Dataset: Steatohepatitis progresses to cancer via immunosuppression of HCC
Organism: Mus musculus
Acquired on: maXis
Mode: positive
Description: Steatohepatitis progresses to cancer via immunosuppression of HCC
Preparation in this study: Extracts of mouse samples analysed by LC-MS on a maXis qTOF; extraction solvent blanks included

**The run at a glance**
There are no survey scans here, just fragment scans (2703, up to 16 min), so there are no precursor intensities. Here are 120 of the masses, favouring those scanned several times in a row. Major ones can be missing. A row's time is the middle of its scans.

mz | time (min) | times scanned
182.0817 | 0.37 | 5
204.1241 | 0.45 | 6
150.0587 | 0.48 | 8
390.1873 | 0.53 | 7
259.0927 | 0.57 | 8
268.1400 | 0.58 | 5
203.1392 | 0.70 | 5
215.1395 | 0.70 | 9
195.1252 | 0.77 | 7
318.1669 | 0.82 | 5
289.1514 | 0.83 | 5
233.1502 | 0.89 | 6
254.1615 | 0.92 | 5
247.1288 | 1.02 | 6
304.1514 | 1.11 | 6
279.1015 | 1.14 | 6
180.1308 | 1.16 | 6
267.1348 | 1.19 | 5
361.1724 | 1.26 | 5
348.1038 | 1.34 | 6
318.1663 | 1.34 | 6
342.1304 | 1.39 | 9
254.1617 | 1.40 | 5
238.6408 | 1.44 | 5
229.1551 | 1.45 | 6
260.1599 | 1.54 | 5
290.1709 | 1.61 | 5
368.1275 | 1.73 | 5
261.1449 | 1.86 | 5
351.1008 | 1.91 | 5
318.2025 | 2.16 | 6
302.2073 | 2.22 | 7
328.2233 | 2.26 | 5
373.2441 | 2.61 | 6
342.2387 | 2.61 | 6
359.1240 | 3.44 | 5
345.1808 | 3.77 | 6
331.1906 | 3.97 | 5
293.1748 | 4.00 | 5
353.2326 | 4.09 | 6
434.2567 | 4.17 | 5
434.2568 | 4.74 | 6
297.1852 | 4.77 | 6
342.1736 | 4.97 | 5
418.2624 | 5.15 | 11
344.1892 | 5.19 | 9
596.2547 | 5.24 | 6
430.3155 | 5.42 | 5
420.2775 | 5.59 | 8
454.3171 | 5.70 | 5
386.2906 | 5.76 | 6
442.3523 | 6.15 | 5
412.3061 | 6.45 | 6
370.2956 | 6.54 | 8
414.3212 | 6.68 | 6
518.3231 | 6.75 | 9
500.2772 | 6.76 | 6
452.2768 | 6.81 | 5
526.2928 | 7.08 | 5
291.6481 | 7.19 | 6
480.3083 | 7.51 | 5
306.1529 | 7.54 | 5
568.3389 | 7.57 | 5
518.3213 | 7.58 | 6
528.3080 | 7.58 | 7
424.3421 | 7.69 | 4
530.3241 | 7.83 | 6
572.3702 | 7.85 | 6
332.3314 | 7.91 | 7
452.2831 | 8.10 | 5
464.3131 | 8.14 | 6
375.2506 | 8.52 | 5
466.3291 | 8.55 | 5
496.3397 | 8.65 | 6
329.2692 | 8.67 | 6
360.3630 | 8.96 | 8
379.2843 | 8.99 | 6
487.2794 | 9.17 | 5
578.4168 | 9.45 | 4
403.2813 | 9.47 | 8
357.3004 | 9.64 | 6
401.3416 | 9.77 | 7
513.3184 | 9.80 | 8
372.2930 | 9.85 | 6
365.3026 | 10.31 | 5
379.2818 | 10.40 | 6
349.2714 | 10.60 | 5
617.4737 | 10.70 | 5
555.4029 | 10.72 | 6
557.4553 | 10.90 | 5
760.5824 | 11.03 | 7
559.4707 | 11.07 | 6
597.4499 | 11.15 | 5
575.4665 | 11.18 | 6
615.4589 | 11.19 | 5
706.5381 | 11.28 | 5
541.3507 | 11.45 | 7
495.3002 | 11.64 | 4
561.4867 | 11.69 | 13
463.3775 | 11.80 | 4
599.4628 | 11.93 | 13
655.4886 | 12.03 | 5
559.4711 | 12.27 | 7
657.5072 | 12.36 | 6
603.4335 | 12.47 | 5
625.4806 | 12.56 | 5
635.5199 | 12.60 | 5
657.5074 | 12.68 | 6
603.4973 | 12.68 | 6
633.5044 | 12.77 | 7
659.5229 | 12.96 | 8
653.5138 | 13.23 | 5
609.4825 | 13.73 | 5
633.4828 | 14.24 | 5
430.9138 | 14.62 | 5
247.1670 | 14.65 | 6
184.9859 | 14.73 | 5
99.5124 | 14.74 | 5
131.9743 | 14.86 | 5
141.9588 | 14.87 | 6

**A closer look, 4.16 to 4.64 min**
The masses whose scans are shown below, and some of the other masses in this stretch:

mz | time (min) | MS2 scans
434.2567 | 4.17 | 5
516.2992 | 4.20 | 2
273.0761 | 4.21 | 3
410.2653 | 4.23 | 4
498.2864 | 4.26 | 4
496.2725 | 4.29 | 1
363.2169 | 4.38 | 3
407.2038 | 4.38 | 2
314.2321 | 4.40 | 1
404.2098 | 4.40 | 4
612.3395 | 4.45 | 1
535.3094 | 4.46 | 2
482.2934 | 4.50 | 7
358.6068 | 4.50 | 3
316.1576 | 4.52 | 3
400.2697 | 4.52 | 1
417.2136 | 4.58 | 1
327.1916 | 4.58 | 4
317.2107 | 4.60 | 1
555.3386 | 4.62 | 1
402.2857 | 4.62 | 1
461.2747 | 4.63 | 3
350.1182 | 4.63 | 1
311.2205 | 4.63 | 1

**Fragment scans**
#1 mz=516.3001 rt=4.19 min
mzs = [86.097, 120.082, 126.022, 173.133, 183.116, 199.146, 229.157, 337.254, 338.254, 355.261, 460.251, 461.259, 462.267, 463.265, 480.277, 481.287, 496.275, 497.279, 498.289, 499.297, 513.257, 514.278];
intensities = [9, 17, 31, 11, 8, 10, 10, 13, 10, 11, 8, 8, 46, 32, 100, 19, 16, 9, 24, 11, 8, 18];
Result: [M+H]+ of C26H45NO7S; probably taurohyocholic acid, CC(CCC(=O)NCCS(=O)(=O)O)C1CCC2C3C(O)C(O)C4CC(O)CCC4(C)C3CCC12C or a near isomer. Confidence 0.75. Likely class: Steroids and steroid derivatives.
Peaks: m/z 498.289 C26H44NO6S+ (H2O lost) | m/z 480.277 C26H42NO5S+ (2 H2O lost) | m/z 462.267 C26H40NO4S+ (3 H2O lost) | m/z 461.259 C23H41O7S+ (C3H5N lost) | m/z 355.261 C24H35O2+ | m/z 229.157 C16H21O+ | m/z 199.146 C15H19+ | m/z 183.116 C14H15+ | m/z 173.133 C13H17+ | m/z 126.022 C2H8NO3S+ | m/z 120.082 C8H10N+ | m/z 86.097 C5H12N+
Ranked candidates for C26H45NO7S [M+H]+: taurohyocholic acid, CC(CCC(=O)NCCS(=O)(=O)O)C1CCC2C3C(O)C(O)C4CC(O)CCC4(C)C3CCC12C (0.24) | CC(CCC(=O)NCCS(=O)(=O)O)C1CCC2C3CC(O)C4CC(O)CCC4(C)C3CC(O)C12C (0.05) | CC(CCC(=O)NCCS(=O)(=O)O)C1CCC2C3(O)CCC4CC(O)CCC4(C)C3CC(O)C12C (0.03) | something else (0.68)

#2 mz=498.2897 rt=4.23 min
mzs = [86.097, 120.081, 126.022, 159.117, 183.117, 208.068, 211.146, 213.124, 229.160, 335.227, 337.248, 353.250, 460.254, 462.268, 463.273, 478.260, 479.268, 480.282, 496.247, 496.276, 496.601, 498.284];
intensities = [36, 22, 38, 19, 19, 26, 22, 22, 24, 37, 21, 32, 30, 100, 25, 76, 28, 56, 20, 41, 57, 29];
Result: Elutes with scan 1, and together they fit one molecule, C26H45NO7S, as [M+H]+ there and [M+H-H2O]+ here. Without that clue: Tentatively Taurocholic acid, CC(CCC(=O)NCCS(=O)(=O)O)C1CCC2C3C(O)CC4CC(O)CCC4(C)C3CC(O)C12C or a related isomer (C26H45NO7S, [M+H-H2O]+). Confidence 0.55.
Peaks: m/z 498.284 precursor | m/z 480.282 C26H42NO5S+ (H2O lost) | m/z 462.268 C26H40NO4S+ (2 H2O lost) | m/z 183.117 C14H15+ | m/z 159.117 C12H15+ | m/z 126.022 C2H8NO3S+ | m/z 120.081 C8H10N+ | m/z 86.097 C5H12N+

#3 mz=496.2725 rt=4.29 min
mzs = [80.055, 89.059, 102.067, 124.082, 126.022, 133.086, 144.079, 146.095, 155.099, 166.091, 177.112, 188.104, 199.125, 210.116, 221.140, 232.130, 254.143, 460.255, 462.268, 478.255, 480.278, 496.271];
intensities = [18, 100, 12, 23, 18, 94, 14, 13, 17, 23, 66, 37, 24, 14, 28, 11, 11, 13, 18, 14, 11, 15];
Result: Composition C26H42NO6S+; not identified further. Confidence 0.95. Likely class: Steroids and steroid derivatives. A better scan would help confirm this.
Peaks: m/z 496.271 precursor | m/z 460.255 C26H38NO4S+ (2 H2O lost) | m/z 254.143 C10H24NO4S+ | m/z 210.116 C8H20NO3S+ | m/z 166.091 C6H16NO2S+ | m/z 146.095 C10H12N+ | m/z 144.079 C10H10N+ | m/z 126.022 C2H8NO3S+

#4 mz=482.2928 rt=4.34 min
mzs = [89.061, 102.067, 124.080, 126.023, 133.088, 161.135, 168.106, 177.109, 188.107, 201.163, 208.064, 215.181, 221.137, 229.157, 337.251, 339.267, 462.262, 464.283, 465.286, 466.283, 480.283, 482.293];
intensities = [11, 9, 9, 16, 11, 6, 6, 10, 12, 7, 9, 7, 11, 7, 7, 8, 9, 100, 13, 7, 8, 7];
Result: Tentative composition C26H44NO5S+. Another ion of the same compound would help confirm this. Confidence 0.73.
Peaks: m/z 482.293 precursor | m/z 464.283 C26H42NO4S+ (H2O lost) | m/z 339.267 C24H35O+ | m/z 337.251 C24H33O+ | m/z 229.157 C16H21O+ | m/z 208.064 C7H14NO4S+ | m/z 201.163 C15H21+ | m/z 188.107 C12H14NO+ | m/z 161.135 C9H21S+ | m/z 126.023 C2H8NO3S+

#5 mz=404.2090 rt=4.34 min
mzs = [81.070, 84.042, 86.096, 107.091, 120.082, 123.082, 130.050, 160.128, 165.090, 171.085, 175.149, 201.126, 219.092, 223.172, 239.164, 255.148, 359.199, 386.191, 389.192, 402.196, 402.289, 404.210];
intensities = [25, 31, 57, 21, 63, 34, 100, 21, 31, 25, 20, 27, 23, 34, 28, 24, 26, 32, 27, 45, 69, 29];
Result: Tentative composition C19H34NO6S+. A better scan would help confirm this. Confidence 0.80.
Peaks: m/z 404.210 precursor | m/z 239.164 C14H23O3+ | m/z 201.126 C14H17O+ | m/z 175.149 C13H19+ | m/z 171.085 C9H15OS+ | m/z 165.090 C10H13O2+ | m/z 130.050 C5H8NO3+ | m/z 120.082 C8H10N+ | m/z 86.096 C5H12N+ | m/z 81.070 C6H9+

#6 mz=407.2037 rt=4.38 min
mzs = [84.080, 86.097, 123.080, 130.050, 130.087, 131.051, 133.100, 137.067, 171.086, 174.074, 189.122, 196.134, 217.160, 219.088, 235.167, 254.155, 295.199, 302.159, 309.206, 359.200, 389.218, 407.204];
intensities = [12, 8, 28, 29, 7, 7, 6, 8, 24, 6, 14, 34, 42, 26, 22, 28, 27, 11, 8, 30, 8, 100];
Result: C18H35N2O4S2+; most likely C18H34N2O4S2 as [M+H]+. No structure assigned. Confidence 0.82. Likely class: Carboxylic acids and derivatives. A better scan would help confirm this.
Peaks: m/z 407.204 precursor | m/z 359.200 C17H31N2O4S+ (CH4S lost) | m/z 295.199 C16H27N2O3+ | m/z 254.155 C14H24NOS+ | m/z 219.088 C10H19OS2+ | m/z 196.134 C11H18NO2+ | m/z 189.122 C8H17N2O3+ | m/z 174.074 C7H12NO4+ | m/z 133.100 C10H13+ | m/z 130.087 C6H12NO2+ | m/z 130.050 C5H8NO3+ | m/z 123.080 C8H11O+ | m/z 86.097 C5H12N+ | m/z 84.080 C5H10N+
Ranked candidates for C18H34N2O4S2 [M+H]+: CSCCC(CCCCC(=O)NCCCCC(NC(C)=O)C(=O)O)SC (in silico) (0.10) | something else (0.90)

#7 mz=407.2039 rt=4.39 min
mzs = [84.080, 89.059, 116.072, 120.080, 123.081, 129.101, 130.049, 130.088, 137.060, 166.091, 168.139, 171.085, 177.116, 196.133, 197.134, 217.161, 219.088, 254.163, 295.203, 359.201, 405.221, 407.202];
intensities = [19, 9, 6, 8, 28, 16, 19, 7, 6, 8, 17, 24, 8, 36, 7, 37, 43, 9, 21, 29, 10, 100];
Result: C18H35N2O4S2+; most likely C18H34N2O4S2 as [M+H]+. No structure assigned. A better scan would help confirm this. Confidence 0.83.
Peaks: m/z 407.202 precursor | m/z 359.201 C17H31N2O4S+ (CH4S lost) | m/z 219.088 C10H19OS2+ | m/z 217.161 C12H25OS+ | m/z 196.133 C11H18NO2+ | m/z 171.085 C9H15OS+ | m/z 168.139 C10H18NO+ | m/z 166.091 C6H16NO2S+ | m/z 137.060 C8H9O2+ | m/z 130.049 C5H8NO3+ | m/z 129.101 C6H13N2O+ | m/z 123.081 C8H11O+ | m/z 120.080 C8H10N+ | m/z 116.072 C5H10NO2+ | m/z 84.080 C5H10N+
Ranked candidates for C18H34N2O4S2 [M+H]+: CSCCC(CCCCC(=O)NCCCCC(NC(C)=O)C(=O)O)SC (in silico) (0.10) | something else (0.90)

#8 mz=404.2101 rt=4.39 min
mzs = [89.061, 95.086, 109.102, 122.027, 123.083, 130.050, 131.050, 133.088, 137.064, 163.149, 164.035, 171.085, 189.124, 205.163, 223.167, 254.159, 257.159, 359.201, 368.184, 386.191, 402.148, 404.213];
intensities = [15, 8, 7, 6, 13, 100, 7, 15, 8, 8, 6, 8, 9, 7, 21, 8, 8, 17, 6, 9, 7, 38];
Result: Tentative composition C19H34NO6S+. A better scan would help confirm this. Confidence 0.82.
Peaks: m/z 404.213 precursor | m/z 257.159 C14H25O2S+ | m/z 223.167 C14H23O2+ | m/z 205.163 C11H25OS+ | m/z 171.085 C9H15OS+ | m/z 164.035 C8H6NO3+ | m/z 163.149 C12H19+ | m/z 137.064 C5H13O2S+ | m/z 130.050 C5H8NO3+ | m/z 122.027 C3H8NO2S+ | m/z 109.102 C8H13+ | m/z 95.086 C7H11+ | m/z 89.061 C4H9O2+

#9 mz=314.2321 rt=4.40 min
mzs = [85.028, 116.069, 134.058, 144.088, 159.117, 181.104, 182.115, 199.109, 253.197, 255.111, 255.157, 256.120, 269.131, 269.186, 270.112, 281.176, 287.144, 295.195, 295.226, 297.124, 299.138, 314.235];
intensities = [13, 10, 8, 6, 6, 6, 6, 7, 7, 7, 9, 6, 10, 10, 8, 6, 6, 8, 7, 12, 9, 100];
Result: Tentative composition C17H32NO4+. A better scan would help confirm this.

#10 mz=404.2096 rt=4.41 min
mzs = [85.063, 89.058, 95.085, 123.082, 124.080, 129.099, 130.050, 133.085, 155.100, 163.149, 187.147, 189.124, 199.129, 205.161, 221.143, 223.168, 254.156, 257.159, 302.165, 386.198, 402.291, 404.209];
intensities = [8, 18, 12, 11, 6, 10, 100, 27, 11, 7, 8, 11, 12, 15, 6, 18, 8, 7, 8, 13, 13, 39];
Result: Tentative composition C19H34NO6S+. Confidence 0.57.
Peaks: m/z 404.209 precursor | m/z 386.198 C19H32NO5S+ (H2O lost) | m/z 257.159 C14H25O2S+ | m/z 223.168 C14H23O2+ | m/z 205.161 C11H25OS+ | m/z 187.147 C14H19+ | m/z 163.149 C12H19+ | m/z 133.085 C6H13O3+ | m/z 130.050 C5H8NO3+ | m/z 123.082 C8H11O+ | m/z 95.085 C7H11+ | m/z 89.058 C4H9O2+ | m/z 85.063 C5H9O+

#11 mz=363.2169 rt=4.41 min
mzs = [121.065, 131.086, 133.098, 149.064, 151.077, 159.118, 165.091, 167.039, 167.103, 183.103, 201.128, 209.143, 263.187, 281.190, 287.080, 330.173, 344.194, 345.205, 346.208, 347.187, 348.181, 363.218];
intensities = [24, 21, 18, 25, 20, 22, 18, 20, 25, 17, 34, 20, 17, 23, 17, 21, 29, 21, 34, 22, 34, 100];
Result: Tentative composition C21H31O5+. Some main peaks are unassigned, so the spectrum may be mixed.

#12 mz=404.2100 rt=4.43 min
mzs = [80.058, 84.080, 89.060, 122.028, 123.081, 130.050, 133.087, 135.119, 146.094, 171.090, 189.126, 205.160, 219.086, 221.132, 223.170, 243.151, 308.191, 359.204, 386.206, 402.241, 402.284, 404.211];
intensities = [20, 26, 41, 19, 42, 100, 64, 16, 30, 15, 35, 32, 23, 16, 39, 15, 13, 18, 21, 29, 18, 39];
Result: Tentative composition C19H34NO6S+. A better scan would help confirm this. Confidence 0.82.
Peaks: m/z 404.211 precursor | m/z 308.191 C14H30NO4S+ (C5H4O2 lost) | m/z 223.170 C14H23O2+ | m/z 221.132 C17H17+ | m/z 205.160 C14H21O+ | m/z 189.126 C13H17O+ | m/z 133.087 C6H13O3+ | m/z 130.050 C5H8NO3+ | m/z 123.081 C8H11O+ | m/z 122.028 C3H8NO2S+ | m/z 89.060 C4H9O2+ | m/z 84.080 C5H10N+

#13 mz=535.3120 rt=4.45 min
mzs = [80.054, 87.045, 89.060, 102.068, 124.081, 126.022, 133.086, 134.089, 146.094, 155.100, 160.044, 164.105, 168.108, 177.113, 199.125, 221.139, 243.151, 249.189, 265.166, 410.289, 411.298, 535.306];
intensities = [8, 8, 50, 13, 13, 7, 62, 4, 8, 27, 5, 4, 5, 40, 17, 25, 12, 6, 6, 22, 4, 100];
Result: Fragments with one fitting formula: 89.060 C4H9O2+, 87.045 C4H7O2+. Formula: undetermined. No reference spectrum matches.

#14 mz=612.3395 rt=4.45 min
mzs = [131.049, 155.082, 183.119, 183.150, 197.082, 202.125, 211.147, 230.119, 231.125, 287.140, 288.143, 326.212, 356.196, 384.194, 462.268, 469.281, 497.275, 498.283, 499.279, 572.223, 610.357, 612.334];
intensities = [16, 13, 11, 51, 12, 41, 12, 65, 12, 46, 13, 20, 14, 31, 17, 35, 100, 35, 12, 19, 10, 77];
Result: C32H46N5O7+; most likely C32H45N5O7 as [M+H]+. No structure assigned. Confidence 0.89.
Peaks: m/z 612.334 precursor | m/z 497.275 C27H37N4O5+ | m/z 384.194 C21H26N3O4+ | m/z 326.212 C21H28NO2+ | m/z 230.119 C14H16NO2+ | m/z 211.147 C16H19+ | m/z 183.150 C10H19N2O+ | m/z 155.082 C7H11N2O2+ | m/z 131.049 C9H7O+

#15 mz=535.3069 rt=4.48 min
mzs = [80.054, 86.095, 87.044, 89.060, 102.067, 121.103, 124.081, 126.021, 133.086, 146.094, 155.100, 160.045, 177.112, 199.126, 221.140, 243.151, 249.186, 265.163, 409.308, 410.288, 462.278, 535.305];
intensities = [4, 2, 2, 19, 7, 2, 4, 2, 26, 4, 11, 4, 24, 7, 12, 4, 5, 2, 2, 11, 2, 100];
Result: C25H47N2O8S+; most likely C25H46N2O8S as [M+H]+. No structure assigned. A better scan would help confirm this. Confidence 0.73.
Peaks: m/z 535.305 precursor | m/z 410.288 C23H40NO5+ | m/z 199.126 C10H19N2S+ | m/z 177.112 C8H17O4+ | m/z 133.086 C6H13O3+ | m/z 126.021 C2H8NO3S+ | m/z 121.103 C9H13+ | m/z 89.060 C4H9O2+ | m/z 87.044 C4H7O2+ | m/z 86.095 C5H12N+
Ranked candidates for C25H46N2O8S [M+H]+: C[N+](C)(C)CC(CC(=O)[O-])OC(=O)CCCCCCCC=CCCCCCC(=O)NCCS(=O)(=O)O (in silico) (0.15) | something else (0.85)

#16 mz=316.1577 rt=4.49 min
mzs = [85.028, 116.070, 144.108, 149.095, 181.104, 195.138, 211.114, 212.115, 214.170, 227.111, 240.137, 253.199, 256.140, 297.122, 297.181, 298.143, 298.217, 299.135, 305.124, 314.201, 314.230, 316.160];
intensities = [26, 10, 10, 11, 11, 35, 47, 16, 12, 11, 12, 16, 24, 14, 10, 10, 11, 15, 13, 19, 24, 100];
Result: Fragments with one fitting formula: 116.070 C5H10NO2+. Formula: undetermined. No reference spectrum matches.

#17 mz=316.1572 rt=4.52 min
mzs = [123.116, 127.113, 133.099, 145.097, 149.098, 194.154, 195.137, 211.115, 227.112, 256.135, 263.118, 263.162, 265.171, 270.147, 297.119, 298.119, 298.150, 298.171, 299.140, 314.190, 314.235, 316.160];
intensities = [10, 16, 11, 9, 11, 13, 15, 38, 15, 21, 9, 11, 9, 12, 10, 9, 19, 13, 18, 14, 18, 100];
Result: Mass differences fit C2H4O2 to 256.135. Ranked ion formulas (unconfirmed): C15H26NO4S+, score 0.23. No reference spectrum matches.

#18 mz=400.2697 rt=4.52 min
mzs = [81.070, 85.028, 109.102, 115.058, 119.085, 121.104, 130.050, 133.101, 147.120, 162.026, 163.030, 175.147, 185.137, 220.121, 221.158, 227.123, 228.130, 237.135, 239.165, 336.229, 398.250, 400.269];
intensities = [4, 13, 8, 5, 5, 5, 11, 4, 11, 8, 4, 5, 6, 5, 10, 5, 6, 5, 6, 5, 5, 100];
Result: Tentative composition C21H38NO6+.

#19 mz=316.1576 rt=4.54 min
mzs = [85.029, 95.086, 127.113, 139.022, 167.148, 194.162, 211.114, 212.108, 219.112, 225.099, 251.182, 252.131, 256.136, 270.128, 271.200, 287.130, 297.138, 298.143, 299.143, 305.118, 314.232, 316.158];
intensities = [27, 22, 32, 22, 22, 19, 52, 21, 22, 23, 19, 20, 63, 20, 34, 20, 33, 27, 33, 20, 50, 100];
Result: Mass differences fit C2H4O2 to 256.136. Fragments with one fitting formula: 127.113 C8H15O+, 95.086 C7H11+, 85.029 C4H5O2+. Formula: undetermined. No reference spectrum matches.

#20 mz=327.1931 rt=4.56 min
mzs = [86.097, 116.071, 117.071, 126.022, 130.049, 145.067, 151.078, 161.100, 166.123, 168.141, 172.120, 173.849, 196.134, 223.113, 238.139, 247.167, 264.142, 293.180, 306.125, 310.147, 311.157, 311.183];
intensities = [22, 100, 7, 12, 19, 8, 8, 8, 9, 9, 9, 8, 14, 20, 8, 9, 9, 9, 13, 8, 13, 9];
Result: C16H27N2O5+; most likely C16H26N2O5 as [M+H]+. No structure assigned. A better scan would help confirm this. Confidence 0.75.
Peaks: m/z 311.157 C15H23N2O5+ (CH4 lost) | m/z 196.134 C11H18NO2+ | m/z 166.123 C10H16NO+ | m/z 130.049 C5H8NO3+ | m/z 117.071 C9H9+ | m/z 116.071 C5H10NO2+ | m/z 86.097 C5H12N+

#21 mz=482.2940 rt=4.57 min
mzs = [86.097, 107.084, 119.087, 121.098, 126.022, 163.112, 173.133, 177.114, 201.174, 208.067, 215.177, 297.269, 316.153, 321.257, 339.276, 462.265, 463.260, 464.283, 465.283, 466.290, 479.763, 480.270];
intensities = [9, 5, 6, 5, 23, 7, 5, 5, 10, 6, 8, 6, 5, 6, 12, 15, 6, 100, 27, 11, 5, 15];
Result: Tentative composition C26H44NO5S+. Another ion of the same compound would help confirm this. Confidence 0.88.
Peaks: m/z 464.283 C26H42NO4S+ (H2O lost) | m/z 321.257 C24H33+ | m/z 215.177 C16H23+ | m/z 173.133 C13H17+ | m/z 163.112 C11H15O+ | m/z 126.022 C2H8NO3S+ | m/z 119.087 C9H11+ | m/z 107.084 C8H11+ | m/z 86.097 C5H12N+

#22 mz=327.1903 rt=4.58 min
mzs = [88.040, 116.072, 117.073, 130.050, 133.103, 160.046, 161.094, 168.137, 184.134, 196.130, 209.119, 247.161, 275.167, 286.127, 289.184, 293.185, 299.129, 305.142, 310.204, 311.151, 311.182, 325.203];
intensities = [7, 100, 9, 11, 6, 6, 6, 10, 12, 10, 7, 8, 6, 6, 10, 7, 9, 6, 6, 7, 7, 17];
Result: C16H27N2O5+; most likely C16H26N2O5 as [M+H]+. No structure assigned. A better scan would help confirm this. Confidence 0.76.
Peaks: m/z 209.119 C12H17O3+ | m/z 184.134 C10H18NO2+ | m/z 168.137 C10H18NO+ | m/z 130.050 C5H8NO3+ | m/z 116.072 C5H10NO2+ | m/z 88.040 C3H6NO2+

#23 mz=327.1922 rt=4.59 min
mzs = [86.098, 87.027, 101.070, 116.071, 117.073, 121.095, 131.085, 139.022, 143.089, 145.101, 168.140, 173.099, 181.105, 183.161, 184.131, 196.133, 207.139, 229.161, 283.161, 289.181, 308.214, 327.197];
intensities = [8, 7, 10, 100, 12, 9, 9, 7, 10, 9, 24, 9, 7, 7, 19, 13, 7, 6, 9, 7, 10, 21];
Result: C16H27N2O5+; most likely C16H26N2O5 as [M+H]+. No structure assigned. A better scan would help confirm this. Confidence 0.75.
Peaks: m/z 207.139 C13H19O2+ | m/z 196.133 C11H18NO2+ | m/z 184.131 C10H18NO2+ | m/z 181.105 C7H17O5+ | m/z 145.101 C11H13+ | m/z 131.085 C10H11+ | m/z 121.095 C4H13N2O2+ | m/z 116.071 C5H10NO2+ | m/z 101.070 C4H9N2O+ | m/z 86.098 C5H12N+

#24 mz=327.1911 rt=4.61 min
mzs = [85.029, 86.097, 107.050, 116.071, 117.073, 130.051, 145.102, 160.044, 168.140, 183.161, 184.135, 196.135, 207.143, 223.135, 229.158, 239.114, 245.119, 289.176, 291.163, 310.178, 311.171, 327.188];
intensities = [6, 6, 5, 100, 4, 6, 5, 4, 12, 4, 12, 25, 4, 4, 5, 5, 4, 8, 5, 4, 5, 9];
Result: C16H27N2O5+; most likely C16H26N2O5 as [M+H]+. No structure assigned. A better scan would help confirm this. Confidence 0.76.
Peaks: m/z 327.188 precursor | m/z 289.176 C13H25N2O5+ (C3H2 lost) | m/z 245.119 C15H17O3+ | m/z 196.135 C11H18NO2+ | m/z 184.135 C10H18NO2+ | m/z 168.140 C10H18NO+ | m/z 145.102 C11H13+ | m/z 130.051 C5H8NO3+ | m/z 116.071 C5H10NO2+ | m/z 107.050 C7H7O+ | m/z 86.097 C5H12N+ | m/z 85.029 C4H5O2+

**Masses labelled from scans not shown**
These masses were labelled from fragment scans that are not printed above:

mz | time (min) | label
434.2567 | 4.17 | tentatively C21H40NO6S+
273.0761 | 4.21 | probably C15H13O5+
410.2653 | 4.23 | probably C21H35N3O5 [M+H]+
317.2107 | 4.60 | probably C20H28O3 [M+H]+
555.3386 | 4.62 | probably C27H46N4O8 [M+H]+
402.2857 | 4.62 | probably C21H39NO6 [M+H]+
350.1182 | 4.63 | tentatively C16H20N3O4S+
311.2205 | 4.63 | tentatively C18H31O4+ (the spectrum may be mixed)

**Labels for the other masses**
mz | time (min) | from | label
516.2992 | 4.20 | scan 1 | likely taurohyocholic acid or an isomer, C26H45NO7S [M+H]+
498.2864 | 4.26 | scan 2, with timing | tentatively Taurocholic acid or an isomer, C26H45NO7S [M+H-H2O]+, though it may just be [M+H-H2O]+ of the molecule that gives 516.2992 (likely taurohyocholic acid or an isomer)
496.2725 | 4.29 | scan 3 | probably C26H42NO6S+
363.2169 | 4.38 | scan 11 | tentatively C21H31O5+ (the spectrum may be mixed)
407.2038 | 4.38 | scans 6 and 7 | probably C18H34N2O4S2 [M+H]+
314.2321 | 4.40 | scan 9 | tentatively C17H32NO4+
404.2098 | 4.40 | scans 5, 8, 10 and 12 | tentatively C19H34NO6S+
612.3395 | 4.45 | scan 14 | probably C32H45N5O7 [M+H]+
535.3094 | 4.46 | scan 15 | probably C25H46N2O8S [M+H]+
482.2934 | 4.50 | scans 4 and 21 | tentatively C26H44NO5S+
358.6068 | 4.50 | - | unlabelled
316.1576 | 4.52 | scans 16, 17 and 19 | unlabelled
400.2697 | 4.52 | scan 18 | tentatively C21H38NO6+
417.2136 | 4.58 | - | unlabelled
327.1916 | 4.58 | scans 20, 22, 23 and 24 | probably C16H26N2O5 [M+H]+
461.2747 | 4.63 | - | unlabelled